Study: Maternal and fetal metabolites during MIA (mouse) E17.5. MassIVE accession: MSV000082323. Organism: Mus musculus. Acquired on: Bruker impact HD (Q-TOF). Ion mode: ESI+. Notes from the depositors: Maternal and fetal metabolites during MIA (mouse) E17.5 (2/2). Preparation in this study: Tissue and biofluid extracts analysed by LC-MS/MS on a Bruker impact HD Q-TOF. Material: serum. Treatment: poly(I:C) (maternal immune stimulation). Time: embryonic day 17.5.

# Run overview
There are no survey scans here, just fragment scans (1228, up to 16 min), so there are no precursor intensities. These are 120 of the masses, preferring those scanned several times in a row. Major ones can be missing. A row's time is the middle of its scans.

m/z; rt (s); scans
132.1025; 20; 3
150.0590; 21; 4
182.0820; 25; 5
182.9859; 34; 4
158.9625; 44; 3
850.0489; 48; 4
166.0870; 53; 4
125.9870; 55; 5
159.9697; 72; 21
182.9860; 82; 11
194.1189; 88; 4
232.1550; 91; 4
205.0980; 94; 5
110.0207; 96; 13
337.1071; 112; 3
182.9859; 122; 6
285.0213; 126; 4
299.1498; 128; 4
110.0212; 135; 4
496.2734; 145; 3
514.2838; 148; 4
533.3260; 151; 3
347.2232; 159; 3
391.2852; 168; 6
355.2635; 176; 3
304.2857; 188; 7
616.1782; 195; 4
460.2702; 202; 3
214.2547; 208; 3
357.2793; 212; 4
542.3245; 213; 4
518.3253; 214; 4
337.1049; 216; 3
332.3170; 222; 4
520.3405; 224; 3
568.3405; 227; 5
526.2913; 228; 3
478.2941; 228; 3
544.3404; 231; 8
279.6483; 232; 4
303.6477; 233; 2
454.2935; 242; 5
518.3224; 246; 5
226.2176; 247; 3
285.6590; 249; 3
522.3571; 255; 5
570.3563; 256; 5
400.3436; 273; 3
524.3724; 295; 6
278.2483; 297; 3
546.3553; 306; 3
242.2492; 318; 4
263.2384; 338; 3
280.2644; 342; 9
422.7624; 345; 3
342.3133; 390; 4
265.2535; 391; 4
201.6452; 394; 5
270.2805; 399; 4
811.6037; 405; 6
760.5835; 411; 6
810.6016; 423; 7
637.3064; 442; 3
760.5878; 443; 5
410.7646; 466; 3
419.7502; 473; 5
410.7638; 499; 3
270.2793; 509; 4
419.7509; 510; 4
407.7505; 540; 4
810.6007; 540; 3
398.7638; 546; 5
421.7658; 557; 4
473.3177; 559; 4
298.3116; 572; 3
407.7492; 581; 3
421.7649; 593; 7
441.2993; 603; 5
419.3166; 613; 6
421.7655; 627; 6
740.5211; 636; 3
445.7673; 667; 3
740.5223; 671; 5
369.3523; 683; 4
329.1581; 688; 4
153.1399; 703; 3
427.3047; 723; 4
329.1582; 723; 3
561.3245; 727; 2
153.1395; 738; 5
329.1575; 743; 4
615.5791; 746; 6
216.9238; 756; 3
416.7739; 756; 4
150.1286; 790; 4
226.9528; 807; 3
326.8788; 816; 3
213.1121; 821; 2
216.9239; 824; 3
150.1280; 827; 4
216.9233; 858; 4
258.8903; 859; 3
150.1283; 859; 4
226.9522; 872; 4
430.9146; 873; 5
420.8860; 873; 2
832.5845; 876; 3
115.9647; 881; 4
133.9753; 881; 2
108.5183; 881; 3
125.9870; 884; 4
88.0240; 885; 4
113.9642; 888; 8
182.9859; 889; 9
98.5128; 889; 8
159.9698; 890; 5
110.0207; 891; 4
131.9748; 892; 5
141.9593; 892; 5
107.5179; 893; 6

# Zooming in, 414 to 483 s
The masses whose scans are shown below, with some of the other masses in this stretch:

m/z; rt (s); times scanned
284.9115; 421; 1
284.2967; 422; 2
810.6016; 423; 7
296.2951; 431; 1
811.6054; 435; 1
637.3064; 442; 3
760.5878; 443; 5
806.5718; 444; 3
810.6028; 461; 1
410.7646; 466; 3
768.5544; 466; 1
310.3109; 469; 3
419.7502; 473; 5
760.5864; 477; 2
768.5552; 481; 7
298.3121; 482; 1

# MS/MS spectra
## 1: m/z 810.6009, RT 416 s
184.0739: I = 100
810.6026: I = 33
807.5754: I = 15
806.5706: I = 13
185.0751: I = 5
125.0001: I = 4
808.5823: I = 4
Fragments are those of a phosphatidylcholine. Mass fits PC 38:4, C46H84NO8P, as [M+H]+. Only the total of carbons and double bonds is known.
Peak formulas, by exact mass: 125.0001: C2H6O4P+; 184.0739: C5H15NO4P+; 810.6026: C46H85NO8P+ (precursor)

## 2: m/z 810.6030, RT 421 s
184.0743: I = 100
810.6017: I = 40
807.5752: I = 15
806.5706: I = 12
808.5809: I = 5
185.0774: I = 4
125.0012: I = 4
Fragments are those of a phosphatidylcholine. Mass fits PC 38:4, C46H84NO8P, as [M+H]+.

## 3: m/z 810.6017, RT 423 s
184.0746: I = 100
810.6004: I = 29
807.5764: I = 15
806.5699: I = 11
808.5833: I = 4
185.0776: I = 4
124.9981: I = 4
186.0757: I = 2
Level 3: PC 38:4 | C46H84NO8P | [M+H]+. Only the total of carbons and double bonds is known.

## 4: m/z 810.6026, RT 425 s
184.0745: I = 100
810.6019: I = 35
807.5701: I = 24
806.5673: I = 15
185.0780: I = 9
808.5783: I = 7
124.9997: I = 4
phosphatidylcholine; PC 38:4; C46H84NO8P; [M+H]+.
Peak formulas, by exact mass: 124.9997: C2H6O4P+; 810.6019: C46H85NO8P+ (precursor)

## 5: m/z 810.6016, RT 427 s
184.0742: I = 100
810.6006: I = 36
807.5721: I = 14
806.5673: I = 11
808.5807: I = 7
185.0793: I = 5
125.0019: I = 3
PC 38:4, C46H84NO8P, [M+H]+; phosphatidylcholine by its class-specific fragments.

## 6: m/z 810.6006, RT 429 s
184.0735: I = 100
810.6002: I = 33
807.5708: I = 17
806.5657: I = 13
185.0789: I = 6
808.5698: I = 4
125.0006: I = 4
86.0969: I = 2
Level 3: PC 38:4 | C46H84NO8P | [M+H]+. Sum composition; the individual chains are not resolved.
Peak formulas, by exact mass: 125.0006: C2H6O4P+; 184.0735: C5H15NO4P+; 810.6002: C46H85NO8P+ (precursor)

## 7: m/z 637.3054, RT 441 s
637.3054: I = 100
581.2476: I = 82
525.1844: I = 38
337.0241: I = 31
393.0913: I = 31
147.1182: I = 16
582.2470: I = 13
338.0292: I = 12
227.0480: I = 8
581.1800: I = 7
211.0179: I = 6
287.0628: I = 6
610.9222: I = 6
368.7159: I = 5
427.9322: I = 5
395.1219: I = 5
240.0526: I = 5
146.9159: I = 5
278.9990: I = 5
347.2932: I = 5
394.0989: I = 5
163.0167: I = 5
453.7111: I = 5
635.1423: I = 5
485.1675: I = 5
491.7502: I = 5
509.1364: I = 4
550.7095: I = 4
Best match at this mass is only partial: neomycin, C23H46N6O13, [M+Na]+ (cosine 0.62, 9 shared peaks).

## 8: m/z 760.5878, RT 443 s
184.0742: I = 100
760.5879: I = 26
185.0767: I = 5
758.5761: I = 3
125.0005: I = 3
Level 3: PC 34:1 | C42H82NO8P | [M+H]+.

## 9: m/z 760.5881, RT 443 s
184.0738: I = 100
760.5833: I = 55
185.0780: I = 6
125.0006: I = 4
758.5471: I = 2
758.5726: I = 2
[M+H]+ of PC 34:1, C42H82NO8P (rule-based lipid annotation).
Peak formulas, by exact mass: 184.0738: C5H15NO4P+; 760.5833: C42H83NO8P+ (precursor)

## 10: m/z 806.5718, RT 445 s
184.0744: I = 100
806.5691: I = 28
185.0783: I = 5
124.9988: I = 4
Probably PC 38:6, C46H80NO8P, as [M+H]+.

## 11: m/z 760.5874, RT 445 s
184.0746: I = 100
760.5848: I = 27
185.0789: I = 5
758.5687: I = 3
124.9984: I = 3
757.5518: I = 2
phosphatidylcholine; PC 34:1; C42H82NO8P; [M+H]+.

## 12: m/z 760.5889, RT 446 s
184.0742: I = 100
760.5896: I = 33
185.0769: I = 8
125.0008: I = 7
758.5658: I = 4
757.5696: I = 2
[M+H]+ of PC 34:1, C42H82NO8P (rule-based lipid annotation). Sum composition; the individual chains are not resolved.
Peak formulas, by exact mass: 125.0008: C2H6O4P+; 760.5896: C42H83NO8P+ (precursor)

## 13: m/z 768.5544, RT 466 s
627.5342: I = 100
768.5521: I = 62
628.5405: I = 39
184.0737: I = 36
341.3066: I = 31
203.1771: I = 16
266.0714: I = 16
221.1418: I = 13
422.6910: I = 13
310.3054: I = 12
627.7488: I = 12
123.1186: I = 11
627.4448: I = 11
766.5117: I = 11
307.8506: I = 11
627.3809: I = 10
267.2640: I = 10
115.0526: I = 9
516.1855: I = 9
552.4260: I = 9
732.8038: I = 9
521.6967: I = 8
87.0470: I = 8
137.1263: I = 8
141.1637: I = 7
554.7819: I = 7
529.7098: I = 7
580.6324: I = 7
Composition C43H79NO8P+; not identified further. Class: Glycerophospholipids.
Peak formulas, by exact mass: 141.1637: C10H21+; 184.0737: C5H15NO4P+; 341.3066: C21H41O3+; 627.5342: C41H71O4+ (loss of C2H8NO4P); 768.5521: C43H79NO8P+ (precursor)

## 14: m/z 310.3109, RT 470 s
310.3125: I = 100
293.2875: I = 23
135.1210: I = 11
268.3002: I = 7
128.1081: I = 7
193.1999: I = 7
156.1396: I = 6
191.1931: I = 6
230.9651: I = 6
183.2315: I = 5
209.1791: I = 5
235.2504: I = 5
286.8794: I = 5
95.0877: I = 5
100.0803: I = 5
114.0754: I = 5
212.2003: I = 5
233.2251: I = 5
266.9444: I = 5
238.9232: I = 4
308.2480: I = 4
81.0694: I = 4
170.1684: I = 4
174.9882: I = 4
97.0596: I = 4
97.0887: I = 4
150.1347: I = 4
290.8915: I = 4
Ion formula probably C20H40NO+.

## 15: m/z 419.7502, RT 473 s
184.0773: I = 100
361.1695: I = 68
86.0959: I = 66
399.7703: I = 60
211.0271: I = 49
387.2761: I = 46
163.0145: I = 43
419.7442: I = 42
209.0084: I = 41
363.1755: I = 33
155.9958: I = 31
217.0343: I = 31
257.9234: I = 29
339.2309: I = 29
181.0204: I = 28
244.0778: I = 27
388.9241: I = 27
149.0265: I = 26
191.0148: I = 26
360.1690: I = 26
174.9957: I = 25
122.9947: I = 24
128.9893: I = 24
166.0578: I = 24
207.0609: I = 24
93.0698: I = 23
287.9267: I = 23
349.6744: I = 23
Unassigned.

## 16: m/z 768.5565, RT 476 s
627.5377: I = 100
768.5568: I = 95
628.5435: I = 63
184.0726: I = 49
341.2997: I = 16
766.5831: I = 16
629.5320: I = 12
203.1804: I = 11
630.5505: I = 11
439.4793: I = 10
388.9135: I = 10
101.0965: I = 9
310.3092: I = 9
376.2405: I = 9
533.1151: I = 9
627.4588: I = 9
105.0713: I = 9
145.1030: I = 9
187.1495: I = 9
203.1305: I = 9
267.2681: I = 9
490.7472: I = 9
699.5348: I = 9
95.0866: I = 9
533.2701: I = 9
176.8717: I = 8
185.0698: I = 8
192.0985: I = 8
Composition C43H79NO8P+; not identified further.
Peak formulas, by exact mass: 95.0866: C7H11+; 101.0965: C6H13O+; 184.0726: C5H15NO4P+; 187.1495: C14H19+; 203.1804: C15H23+; 267.2681: C18H35O+; 310.3092: C20H40NO+; 627.5377: C41H71O4+ (loss of C2H8NO4P); 628.5435: C37H75NO4P+ (loss of C6H4O4); 699.5348: C40H76O7P+ (loss of C3H3NO); 768.5568: C43H79NO8P+ (precursor)

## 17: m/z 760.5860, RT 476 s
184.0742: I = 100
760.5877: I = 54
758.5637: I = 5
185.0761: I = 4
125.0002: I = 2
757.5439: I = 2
Level 3: PC 34:1 | C42H82NO8P | [M+H]+. Only the total of carbons and double bonds is known.

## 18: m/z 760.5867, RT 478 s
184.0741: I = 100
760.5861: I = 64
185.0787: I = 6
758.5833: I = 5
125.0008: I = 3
PC 34:1, C42H82NO8P, [M+H]+; phosphatidylcholine by its class-specific fragments.
Peak formulas, by exact mass: 184.0741: C5H15NO4P+; 760.5861: C42H83NO8P+ (precursor)

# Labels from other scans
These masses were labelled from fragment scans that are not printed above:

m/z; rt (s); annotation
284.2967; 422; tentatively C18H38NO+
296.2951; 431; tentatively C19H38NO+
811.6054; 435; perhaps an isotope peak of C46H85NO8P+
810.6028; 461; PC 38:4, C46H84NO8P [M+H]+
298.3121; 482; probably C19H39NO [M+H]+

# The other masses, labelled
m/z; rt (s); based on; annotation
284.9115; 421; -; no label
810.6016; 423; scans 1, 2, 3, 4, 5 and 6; PC 38:4, C46H84NO8P [M+H]+
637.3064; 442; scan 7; no label
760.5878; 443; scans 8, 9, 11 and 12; PC 34:1, C42H82NO8P [M+H]+
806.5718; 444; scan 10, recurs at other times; likely PC 38:6, C46H80NO8P [M+H]+ (perhaps background, or a peak's tail)
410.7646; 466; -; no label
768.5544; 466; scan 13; C43H79NO8P+
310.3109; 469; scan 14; tentatively C20H40NO+
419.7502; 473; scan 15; no label
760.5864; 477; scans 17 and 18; PC 34:1, C42H82NO8P [M+H]+
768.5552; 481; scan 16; C43H79NO8P+